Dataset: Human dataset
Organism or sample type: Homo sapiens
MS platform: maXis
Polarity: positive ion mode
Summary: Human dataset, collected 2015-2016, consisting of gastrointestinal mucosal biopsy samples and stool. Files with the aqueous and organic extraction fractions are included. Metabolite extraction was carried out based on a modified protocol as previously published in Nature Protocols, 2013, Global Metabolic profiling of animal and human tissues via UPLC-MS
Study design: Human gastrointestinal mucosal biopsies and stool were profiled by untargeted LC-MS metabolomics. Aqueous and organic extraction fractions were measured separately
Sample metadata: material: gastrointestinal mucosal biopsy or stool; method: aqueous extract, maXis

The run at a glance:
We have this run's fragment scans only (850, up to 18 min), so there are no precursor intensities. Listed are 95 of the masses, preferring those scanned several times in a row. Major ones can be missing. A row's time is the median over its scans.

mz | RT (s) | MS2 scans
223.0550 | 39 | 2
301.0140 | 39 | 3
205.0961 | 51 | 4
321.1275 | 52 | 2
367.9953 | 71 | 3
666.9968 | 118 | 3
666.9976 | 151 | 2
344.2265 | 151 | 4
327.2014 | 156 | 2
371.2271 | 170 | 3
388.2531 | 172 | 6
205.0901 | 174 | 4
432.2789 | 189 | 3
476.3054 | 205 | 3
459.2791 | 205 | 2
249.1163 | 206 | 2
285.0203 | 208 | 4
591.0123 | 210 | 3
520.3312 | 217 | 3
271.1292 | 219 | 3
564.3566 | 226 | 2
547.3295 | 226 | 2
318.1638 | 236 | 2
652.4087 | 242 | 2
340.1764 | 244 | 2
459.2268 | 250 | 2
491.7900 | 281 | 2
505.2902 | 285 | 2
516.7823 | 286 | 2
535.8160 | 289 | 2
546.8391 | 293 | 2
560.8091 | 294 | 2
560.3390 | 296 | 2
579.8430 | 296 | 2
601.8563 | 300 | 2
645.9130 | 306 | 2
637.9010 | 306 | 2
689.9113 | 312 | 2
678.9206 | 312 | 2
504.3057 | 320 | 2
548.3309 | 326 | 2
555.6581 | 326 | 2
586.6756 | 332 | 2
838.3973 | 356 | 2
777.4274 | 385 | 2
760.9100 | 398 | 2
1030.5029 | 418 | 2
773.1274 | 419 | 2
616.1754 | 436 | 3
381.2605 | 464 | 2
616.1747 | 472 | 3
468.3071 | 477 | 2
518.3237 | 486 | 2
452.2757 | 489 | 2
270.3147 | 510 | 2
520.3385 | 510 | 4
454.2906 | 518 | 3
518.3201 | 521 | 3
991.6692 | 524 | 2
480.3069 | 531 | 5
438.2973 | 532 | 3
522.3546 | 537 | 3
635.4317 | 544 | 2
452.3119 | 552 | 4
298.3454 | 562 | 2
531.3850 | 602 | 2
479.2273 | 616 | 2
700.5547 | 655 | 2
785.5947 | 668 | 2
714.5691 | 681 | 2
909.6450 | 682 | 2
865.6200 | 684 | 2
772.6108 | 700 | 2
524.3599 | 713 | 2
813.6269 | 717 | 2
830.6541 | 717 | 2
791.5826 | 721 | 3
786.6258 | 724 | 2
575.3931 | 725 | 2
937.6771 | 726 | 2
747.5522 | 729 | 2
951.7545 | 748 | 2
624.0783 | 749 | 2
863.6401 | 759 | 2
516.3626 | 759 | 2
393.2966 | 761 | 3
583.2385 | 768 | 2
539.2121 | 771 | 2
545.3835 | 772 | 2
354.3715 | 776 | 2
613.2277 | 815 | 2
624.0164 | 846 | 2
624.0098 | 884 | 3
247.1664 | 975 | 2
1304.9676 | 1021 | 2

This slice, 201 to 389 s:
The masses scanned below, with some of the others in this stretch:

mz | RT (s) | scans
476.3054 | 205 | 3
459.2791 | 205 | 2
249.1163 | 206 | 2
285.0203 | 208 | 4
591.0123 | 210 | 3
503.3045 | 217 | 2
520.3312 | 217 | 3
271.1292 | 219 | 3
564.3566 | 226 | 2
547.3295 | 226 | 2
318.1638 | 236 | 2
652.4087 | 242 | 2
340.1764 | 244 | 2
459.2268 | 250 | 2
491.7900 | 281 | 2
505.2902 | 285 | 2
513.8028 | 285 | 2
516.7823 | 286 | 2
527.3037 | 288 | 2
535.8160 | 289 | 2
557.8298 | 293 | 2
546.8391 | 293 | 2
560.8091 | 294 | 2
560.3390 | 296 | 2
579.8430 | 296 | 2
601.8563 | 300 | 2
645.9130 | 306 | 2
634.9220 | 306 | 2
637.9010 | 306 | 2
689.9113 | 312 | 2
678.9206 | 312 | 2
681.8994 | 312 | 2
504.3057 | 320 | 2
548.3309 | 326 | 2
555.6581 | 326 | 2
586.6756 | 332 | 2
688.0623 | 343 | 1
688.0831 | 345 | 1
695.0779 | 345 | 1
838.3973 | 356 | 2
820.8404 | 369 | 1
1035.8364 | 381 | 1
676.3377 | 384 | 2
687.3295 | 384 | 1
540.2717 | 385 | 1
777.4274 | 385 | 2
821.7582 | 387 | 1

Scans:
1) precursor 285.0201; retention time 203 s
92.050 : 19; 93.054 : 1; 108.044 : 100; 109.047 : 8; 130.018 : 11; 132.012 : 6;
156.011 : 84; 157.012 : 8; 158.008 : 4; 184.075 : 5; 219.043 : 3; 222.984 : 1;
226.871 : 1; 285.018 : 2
[M+H]+ of C10H9ClN4O2S, probably Sulfachloropyridazine, Nc1ccc(S(=O)(=O)Nc2ccc(Cl)nn2)cc1. Class: Benzene and substituted derivatives.
Assigned peaks: 285.018: C10H10ClN4O2S+ precursor; 156.011: C6H6NO2S+ (piece *S(=O)(=O)c1ccc(N)cc1); 132.012: C4H6NO2S+; 108.044: C6H6NO+; 92.050: C6H6N+ (piece *c1ccc(N)cc1)
Candidates for C10H9ClN4O2S [M+H]+, with the chance of each: Sulfachloropyridazine, Nc1ccc(S(=O)(=O)Nc2ccc(Cl)nn2)cc1, p=0.78; Sulfaclozine, Nc1ccc(S(=O)(=O)Nc2cncc(Cl)n2)cc1, p=0.04; none of these, p=0.18

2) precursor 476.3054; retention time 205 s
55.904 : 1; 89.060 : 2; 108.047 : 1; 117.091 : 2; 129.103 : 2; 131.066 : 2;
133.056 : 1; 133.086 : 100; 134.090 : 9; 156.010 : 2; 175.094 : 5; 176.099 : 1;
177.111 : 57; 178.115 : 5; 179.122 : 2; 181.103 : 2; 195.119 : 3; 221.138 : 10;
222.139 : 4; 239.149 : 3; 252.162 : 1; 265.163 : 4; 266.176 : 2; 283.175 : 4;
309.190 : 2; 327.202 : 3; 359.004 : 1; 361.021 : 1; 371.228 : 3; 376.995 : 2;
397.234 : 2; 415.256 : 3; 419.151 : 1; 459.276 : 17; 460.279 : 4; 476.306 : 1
[M+NH4]+ of C20H42O11, probably decaethylene glycol, OCCOCCOCCOCCOCCOCCOCCOCCOCCOCCO. Class: Organooxygen compounds.
Assigned peaks: 476.306: C20H46NO11+ precursor; 459.276: C20H43O11+ (NH3 lost); 283.175: C12H27O7+ (piece *OCCOCCOCCOCCOCCOCCO); 221.138: C10H21O5+ (piece *CCOCCOCCOCCOCCO); 177.111: C8H17O4+ (piece *CCOCCOCCOCCO); 133.086: C6H13O3+ (piece *CCOCCOCCO)
Candidates for C20H42O11 [M+NH4]+, with the chance of each: decaethylene glycol, OCCOCCOCCOCCOCCOCCOCCOCCOCCOCCO, p=0.75; none of these, p=0.25

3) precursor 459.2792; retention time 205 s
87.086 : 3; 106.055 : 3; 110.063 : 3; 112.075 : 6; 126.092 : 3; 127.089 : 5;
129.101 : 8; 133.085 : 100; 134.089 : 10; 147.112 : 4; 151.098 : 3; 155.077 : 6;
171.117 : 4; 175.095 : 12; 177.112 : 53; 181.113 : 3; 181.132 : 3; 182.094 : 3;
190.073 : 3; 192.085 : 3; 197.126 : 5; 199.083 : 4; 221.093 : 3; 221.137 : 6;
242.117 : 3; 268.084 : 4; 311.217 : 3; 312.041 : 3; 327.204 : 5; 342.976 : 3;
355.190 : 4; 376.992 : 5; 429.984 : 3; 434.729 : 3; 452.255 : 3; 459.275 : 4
Elutes with scan 2, and the two masses fit one molecule, C20H42O11, as [M+NH4]+ there and [M+H]+ here. [M+H]+ of C20H42O11, probably decaethylene glycol, OCCOCCOCCOCCOCCOCCOCCOCCOCCOCCO. A better scan would help confirm this.
Assigned peaks: 459.275: C20H43O11+ precursor; 221.137: C10H21O5+ (piece *CCOCCOCCOCCOCCO); 177.112: C8H17O4+ (piece *CCOCCOCCOCCO); 175.095: C8H15O4+; 171.117: C13H15+; 133.085: C6H13O3+ (piece *CCOCCOCCO)
Candidates for C20H42O11 [M+H]+, with the chance of each: decaethylene glycol, OCCOCCOCCOCCOCCOCCOCCOCCOCCOCCO, p=0.76; none of these, p=0.24

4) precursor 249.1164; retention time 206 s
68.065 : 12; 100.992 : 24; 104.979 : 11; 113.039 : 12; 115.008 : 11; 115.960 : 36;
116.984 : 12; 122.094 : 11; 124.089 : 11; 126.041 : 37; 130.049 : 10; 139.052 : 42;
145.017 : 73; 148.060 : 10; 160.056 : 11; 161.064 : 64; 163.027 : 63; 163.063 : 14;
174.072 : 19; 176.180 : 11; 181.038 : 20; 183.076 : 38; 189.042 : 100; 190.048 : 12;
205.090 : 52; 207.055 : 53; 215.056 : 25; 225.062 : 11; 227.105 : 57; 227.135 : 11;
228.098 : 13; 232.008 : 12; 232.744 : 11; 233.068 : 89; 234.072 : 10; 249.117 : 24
By mass alone: 113.039 C9H5+. No confident formula. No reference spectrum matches.

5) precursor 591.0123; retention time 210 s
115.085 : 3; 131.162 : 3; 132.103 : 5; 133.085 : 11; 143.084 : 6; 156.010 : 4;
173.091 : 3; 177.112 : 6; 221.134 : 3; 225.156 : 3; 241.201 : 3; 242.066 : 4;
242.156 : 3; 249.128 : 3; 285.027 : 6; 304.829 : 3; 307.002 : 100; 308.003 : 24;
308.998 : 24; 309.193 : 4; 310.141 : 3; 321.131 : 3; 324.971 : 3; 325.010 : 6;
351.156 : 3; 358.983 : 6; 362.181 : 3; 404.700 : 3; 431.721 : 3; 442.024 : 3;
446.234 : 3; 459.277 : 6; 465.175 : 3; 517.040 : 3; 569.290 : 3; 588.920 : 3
Comes out with scan 1, and the two masses fit one molecule, C10H9ClN4O2S, as [M+H]+ there and [2M+Na]+ here. So this ion is probably C20H18Cl2N8NaO4S2+.

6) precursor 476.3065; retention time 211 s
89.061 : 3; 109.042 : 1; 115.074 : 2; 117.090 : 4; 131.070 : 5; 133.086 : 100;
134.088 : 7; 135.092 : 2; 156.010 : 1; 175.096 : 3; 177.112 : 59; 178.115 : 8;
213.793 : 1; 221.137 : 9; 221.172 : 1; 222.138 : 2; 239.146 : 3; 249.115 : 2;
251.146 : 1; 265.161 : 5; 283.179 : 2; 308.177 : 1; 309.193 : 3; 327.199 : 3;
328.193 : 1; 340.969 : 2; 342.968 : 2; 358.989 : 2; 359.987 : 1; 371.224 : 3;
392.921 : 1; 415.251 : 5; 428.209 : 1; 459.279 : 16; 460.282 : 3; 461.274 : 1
[M+NH4]+ of C20H42O11, probably decaethylene glycol, OCCOCCOCCOCCOCCOCCOCCOCCOCCOCCO. Class: Organooxygen compounds.
Assigned peaks: 459.279: C20H43O11+ (NH3 lost); 415.251: C18H39O10+ (piece *OCCOCCOCCOCCOCCOCCOCCOCCOCCO); 221.137: C10H21O5+ (piece *CCOCCOCCOCCOCCO); 177.112: C8H17O4+ (piece *CCOCCOCCOCCO); 133.086: C6H13O3+ (piece *CCOCCOCCO); 131.070: C6H11O3+
Candidates for C20H42O11 [M+NH4]+, with the chance of each: decaethylene glycol, OCCOCCOCCOCCOCCOCCOCCOCCOCCOCCO, p=0.75; none of these, p=0.25

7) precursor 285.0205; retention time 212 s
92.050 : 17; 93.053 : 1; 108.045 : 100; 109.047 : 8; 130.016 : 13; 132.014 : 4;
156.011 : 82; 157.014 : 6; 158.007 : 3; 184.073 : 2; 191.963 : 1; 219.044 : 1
[M+H]+ of C10H9ClN4O2S, probably Sulfachloropyridazine, Nc1ccc(S(=O)(=O)Nc2ccc(Cl)nn2)cc1. Class: Benzene and substituted derivatives.
Assigned peaks: 156.011: C6H6NO2S+ (piece *S(=O)(=O)c1ccc(N)cc1); 130.016: C4H5ClN3+ (piece *Nc1ccc(Cl)nn1); 108.045: C6H6NO+; 92.050: C6H6N+ (piece *c1ccc(N)cc1)
Candidates for C10H9ClN4O2S [M+H]+, with the chance of each: Sulfachloropyridazine, Nc1ccc(S(=O)(=O)Nc2ccc(Cl)nn2)cc1, p=0.78; Sulfaclozine, Nc1ccc(S(=O)(=O)Nc2cncc(Cl)n2)cc1, p=0.04; none of these, p=0.18

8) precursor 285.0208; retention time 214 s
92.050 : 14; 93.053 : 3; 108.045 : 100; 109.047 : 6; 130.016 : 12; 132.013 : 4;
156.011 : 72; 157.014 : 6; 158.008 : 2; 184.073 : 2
[M+H]+ of C10H9ClN4O2S, probably Sulfachloropyridazine, Nc1ccc(S(=O)(=O)Nc2ccc(Cl)nn2)cc1. Class: Benzene and substituted derivatives.
Assigned peaks: 156.011: C6H6NO2S+ (piece *S(=O)(=O)c1ccc(N)cc1); 130.016: C4H5ClN3+ (piece *Nc1ccc(Cl)nn1); 108.045: C6H6NO+; 92.050: C6H6N+ (piece *c1ccc(N)cc1)
Candidates for C10H9ClN4O2S [M+H]+, with the chance of each: Sulfachloropyridazine, Nc1ccc(S(=O)(=O)Nc2ccc(Cl)nn2)cc1, p=0.78; Sulfaclozine, Nc1ccc(S(=O)(=O)Nc2cncc(Cl)n2)cc1, p=0.04; none of these, p=0.18

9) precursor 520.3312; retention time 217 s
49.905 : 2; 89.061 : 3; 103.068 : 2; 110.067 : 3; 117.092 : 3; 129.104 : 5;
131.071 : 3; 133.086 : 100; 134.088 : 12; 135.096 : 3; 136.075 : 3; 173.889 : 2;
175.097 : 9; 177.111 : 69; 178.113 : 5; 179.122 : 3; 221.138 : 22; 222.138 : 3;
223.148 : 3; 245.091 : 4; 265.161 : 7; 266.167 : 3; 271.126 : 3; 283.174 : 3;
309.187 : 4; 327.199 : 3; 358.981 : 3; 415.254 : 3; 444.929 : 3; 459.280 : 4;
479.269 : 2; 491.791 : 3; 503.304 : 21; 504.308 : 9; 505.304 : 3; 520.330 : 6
[M+NH4]+ of C22H46O12, probably undecaethylene glycol, OCCOCCOCCOCCOCCOCCOCCOCCOCCOCCOCCO. A better scan would help confirm this.
Assigned peaks: 520.330: C22H50NO12+ precursor; 503.304: C22H47O12+ (NH3 lost); 221.138: C10H21O5+ (piece *CCOCCOCCOCCOCCO); 177.111: C8H17O4+ (piece *CCOCCOCCOCCO); 175.097: C8H15O4+; 133.086: C6H13O3+ (piece *CCOCCOCCO)
Candidates for C22H46O12 [M+NH4]+, with the chance of each: undecaethylene glycol, OCCOCCOCCOCCOCCOCCOCCOCCOCCOCCOCCO, p=0.73; none of these, p=0.27

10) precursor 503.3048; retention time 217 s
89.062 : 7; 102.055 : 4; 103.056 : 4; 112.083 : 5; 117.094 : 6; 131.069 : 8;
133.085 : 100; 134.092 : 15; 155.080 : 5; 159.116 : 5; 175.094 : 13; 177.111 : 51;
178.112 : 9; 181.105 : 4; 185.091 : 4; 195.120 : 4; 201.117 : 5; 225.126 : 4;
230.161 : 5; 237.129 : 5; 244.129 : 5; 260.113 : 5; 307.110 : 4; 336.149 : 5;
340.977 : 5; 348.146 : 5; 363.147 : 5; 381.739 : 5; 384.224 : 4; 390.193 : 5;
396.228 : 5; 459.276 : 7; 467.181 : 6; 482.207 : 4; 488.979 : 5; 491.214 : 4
Comes out with scan 9, and the two masses fit one molecule, C22H46O12, as [M+NH4]+ there and [M+H]+ here. [M+H]+ of C22H46O12, probably undecaethylene glycol, OCCOCCOCCOCCOCCOCCOCCOCCOCCOCCOCCO. Class: Organooxygen compounds.
Assigned peaks: 459.276: C20H43O11+ (C2H4O lost); 363.147: C12H27O12+; 225.126: C16H17O+; 181.105: C7H17O5+; 177.111: C8H17O4+ (piece *CCOCCOCCOCCO); 159.116: C12H15+; 133.085: C6H13O3+ (piece *CCOCCOCCO); 131.069: C6H11O3+
Candidates for C22H46O12 [M+H]+, with the chance of each: undecaethylene glycol, OCCOCCOCCOCCOCCOCCOCCOCCOCCOCCOCCO, p=0.84; none of these, p=0.16

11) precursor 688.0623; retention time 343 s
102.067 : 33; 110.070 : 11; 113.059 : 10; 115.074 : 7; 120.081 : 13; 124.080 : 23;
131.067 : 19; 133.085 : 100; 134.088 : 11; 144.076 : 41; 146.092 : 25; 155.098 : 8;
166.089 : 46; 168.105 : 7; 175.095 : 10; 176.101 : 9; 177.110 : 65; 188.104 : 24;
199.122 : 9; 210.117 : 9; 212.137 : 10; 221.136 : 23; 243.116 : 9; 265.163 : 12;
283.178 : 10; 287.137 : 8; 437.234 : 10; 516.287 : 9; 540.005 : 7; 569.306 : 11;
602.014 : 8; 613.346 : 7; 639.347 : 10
By mass alone: 144.076 C5H10N3O2+, 120.081 C8H10N+. No confident formula. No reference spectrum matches.

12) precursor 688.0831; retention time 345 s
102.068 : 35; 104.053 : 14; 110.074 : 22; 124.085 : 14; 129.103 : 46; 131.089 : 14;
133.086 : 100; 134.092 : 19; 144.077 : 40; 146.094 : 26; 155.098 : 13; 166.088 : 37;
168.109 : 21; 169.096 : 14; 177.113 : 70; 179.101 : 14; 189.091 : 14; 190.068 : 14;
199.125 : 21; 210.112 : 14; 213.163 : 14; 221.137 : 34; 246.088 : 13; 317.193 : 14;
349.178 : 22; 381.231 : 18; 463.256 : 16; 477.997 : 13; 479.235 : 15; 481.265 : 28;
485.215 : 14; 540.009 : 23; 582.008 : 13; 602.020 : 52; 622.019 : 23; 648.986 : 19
By mass alone: 129.103 C6H13N2O+. No confident formula. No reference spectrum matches.

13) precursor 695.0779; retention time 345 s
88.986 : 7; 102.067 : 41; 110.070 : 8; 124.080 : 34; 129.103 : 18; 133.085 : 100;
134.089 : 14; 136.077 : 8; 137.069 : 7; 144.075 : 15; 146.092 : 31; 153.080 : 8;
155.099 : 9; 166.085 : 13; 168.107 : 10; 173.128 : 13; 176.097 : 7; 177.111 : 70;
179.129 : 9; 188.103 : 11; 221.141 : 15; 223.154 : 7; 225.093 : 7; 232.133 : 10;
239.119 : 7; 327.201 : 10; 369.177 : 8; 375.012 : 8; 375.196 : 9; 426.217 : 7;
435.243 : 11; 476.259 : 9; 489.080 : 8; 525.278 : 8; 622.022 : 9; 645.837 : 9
By mass alone: 129.103 C6H13N2O+. No confident formula. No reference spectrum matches.

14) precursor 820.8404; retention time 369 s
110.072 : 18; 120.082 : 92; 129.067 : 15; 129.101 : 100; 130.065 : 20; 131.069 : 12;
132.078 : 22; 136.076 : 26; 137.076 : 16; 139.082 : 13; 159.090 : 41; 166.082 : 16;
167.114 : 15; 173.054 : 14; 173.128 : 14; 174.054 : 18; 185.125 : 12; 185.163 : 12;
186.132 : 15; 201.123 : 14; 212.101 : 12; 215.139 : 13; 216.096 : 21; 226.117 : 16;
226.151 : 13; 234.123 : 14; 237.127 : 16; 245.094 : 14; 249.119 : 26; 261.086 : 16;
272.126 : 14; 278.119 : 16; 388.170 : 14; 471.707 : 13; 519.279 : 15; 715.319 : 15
By mass alone: 173.054 C6H9N2O4+, 130.065 C9H8N+. No confident formula. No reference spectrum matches.

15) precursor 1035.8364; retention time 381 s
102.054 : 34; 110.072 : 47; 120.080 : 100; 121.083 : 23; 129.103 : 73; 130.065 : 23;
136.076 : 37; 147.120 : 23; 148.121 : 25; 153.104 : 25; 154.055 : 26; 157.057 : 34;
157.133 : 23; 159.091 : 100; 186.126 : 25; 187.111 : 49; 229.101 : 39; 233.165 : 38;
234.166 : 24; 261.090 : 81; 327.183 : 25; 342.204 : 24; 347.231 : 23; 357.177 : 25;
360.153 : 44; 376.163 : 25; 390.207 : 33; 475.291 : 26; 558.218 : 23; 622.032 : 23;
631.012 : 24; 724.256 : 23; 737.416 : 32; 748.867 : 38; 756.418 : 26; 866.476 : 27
By mass alone: 136.076 C8H10NO+, 130.065 C9H8N+, 102.054 C4H8NO2+. No confident formula. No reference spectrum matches.

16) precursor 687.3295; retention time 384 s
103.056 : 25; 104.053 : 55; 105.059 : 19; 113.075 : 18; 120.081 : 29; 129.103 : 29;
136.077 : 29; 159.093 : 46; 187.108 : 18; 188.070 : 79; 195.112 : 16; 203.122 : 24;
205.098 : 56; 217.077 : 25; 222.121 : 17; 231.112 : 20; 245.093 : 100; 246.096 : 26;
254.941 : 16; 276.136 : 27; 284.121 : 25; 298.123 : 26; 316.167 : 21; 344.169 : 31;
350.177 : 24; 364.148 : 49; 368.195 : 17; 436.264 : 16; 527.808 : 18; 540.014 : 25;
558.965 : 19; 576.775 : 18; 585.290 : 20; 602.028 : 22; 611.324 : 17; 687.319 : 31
By mass alone: 136.077 C8H10NO+, 120.081 C8H10N+. No confident formula. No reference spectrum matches.

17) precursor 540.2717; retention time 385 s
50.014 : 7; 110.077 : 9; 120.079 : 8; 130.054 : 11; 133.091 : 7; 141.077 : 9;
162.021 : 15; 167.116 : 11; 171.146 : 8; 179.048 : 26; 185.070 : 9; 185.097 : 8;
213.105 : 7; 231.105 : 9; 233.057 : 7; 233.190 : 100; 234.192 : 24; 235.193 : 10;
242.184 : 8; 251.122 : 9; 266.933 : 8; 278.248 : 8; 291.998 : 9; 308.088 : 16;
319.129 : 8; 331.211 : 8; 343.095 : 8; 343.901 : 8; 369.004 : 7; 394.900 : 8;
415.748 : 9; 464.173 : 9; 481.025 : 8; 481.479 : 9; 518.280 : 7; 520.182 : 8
Tentative composition C26H42N3O7S+. Class: Carboxylic acids and derivatives. A better scan would help confirm this.
Assigned peaks: 343.095: C14H19N2O6S+; 331.211: C17H31O6+; 278.248: C18H32NO+; 242.184: C12H24N3O2+; 233.190: C16H25O+; 231.105: C11H19O3S+; 213.105: C10H17N2OS+; 185.070: C11H9N2O+; 162.021: C5H8NO3S+; 120.079: C8H10N+

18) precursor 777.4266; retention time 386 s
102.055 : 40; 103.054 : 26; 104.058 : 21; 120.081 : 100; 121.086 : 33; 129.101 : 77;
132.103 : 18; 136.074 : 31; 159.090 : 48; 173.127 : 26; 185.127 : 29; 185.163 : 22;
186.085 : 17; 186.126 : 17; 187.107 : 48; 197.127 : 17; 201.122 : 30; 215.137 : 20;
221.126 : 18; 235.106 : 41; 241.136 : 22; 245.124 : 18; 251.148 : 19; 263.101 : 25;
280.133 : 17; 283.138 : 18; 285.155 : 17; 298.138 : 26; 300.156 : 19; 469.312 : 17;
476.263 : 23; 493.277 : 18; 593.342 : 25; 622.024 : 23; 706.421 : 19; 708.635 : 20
By mass alone: 132.103 C6H14NO2+, 120.081 C8H10N+, 103.054 C8H7+, 102.055 C4H8NO2+. No confident formula. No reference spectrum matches.

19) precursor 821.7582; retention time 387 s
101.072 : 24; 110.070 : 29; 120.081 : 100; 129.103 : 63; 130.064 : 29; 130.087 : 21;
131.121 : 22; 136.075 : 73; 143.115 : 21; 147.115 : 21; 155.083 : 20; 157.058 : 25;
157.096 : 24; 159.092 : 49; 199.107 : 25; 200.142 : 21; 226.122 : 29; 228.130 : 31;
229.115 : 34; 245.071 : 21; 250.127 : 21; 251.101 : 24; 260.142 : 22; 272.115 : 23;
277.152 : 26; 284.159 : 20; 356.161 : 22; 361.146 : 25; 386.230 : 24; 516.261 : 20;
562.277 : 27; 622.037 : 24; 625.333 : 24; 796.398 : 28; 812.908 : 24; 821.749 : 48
By mass alone: 130.087 C6H12NO2+, 129.103 C6H13N2O+, 120.081 C8H10N+, 101.072 C4H9N2O+. No confident formula. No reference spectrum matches.

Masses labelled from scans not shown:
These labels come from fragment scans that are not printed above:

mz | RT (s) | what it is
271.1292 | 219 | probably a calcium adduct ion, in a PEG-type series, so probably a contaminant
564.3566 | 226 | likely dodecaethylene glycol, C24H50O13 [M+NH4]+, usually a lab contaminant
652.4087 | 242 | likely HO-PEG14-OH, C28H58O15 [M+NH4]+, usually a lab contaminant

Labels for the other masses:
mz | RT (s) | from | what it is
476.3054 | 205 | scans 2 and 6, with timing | probably [M+NH4]+ of the molecule that gives 459.2791 (likely decaethylene glycol), usually a lab contaminant
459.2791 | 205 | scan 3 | likely decaethylene glycol, C20H42O11 [M+H]+, usually a lab contaminant
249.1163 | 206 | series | probably a PEG-type polymer or detergent, one of a series 44.026 Da apart in neutral mass
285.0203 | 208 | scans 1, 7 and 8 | likely Sulfachloropyridazine, C10H9ClN4O2S [M+H]+, often an added standard
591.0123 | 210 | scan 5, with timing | probably [2M+Na]+ of the molecule that gives 285.0203 (likely Sulfachloropyridazine), often an added standard
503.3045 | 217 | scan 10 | likely undecaethylene glycol, C22H46O12 [M+H]+, usually a lab contaminant
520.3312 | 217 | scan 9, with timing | probably [M+NH4]+ of the molecule that gives 503.3045 (likely undecaethylene glycol), usually a lab contaminant
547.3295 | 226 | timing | probably [M+H]+ of the molecule that gives 564.3566 (likely dodecaethylene glycol), usually a lab contaminant
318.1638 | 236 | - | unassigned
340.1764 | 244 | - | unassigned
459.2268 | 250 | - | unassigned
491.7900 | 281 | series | probably a PEG-type polymer or detergent, one of a series 44.026 Da apart in neutral mass
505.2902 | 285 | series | probably a PEG-type polymer or detergent, one of a series 44.026 Da apart in neutral mass
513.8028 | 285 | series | probably a PEG-type polymer or detergent, one of a series 44.026 Da apart in neutral mass
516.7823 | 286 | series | probably a PEG-type polymer or detergent, one of a series 44.026 Da apart in neutral mass
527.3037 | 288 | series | probably a PEG-type polymer or detergent, one of a series 44.026 Da apart in neutral mass
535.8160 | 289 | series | probably a PEG-type polymer or detergent, one of a series 44.026 Da apart in neutral mass
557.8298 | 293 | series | probably a PEG-type polymer or detergent, one of a series 44.026 Da apart in neutral mass
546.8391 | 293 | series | probably a PEG-type polymer or detergent, one of a series 44.026 Da apart in neutral mass
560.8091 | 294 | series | probably a PEG-type polymer or detergent, one of a series 44.026 Da apart in neutral mass
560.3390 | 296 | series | probably a PEG-type polymer or detergent, one of a series 44.026 Da apart in neutral mass
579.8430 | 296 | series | probably a PEG-type polymer or detergent, one of a series 44.026 Da apart in neutral mass
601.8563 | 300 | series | probably a PEG-type polymer or detergent, one of a series 44.026 Da apart in neutral mass
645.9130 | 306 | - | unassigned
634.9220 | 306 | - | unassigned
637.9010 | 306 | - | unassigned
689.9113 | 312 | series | probably a PEG-type polymer or detergent, one of a series 44.026 Da apart in neutral mass
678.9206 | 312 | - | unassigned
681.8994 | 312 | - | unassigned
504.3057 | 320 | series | probably a PEG-type polymer or detergent, one of a series 44.026 Da apart in neutral mass
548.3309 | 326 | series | probably a PEG-type polymer or detergent, one of a series 44.026 Da apart in neutral mass
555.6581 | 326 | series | probably a PEG-type polymer or detergent, one of a series 44.026 Da apart in neutral mass
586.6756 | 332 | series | probably a PEG-type polymer or detergent, one of a series 44.026 Da apart in neutral mass
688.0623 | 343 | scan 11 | unassigned
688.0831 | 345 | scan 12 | unassigned
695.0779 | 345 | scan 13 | unassigned
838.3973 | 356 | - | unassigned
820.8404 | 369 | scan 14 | unassigned
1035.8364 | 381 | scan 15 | unassigned
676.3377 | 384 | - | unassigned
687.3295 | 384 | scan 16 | unassigned
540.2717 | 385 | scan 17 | tentatively C26H42N3O7S+
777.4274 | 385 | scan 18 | unassigned
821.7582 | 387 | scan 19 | unassigned

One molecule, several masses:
- At 205 s, 2 masses probably come from one molecule, likely decaethylene glycol (C20H42O11), usually a lab contaminant: 459.2791 [M+H]+ and 476.3054 [M+NH4]+.
- At 208 s, 2 masses probably come from one molecule, likely Sulfachloropyridazine (C10H9ClN4O2S), often an added standard: 285.0203 [M+H]+ and 591.0123 [2M+Na]+.
- At 217 s, 2 masses probably come from one molecule, likely undecaethylene glycol (C22H46O12), usually a lab contaminant: 503.3045 [M+H]+ and 520.3312 [M+NH4]+.
- At 226 s, 2 masses probably come from one molecule, likely dodecaethylene glycol (C24H50O13), usually a lab contaminant: 564.3566 [M+NH4]+ and 547.3295 [M+H]+.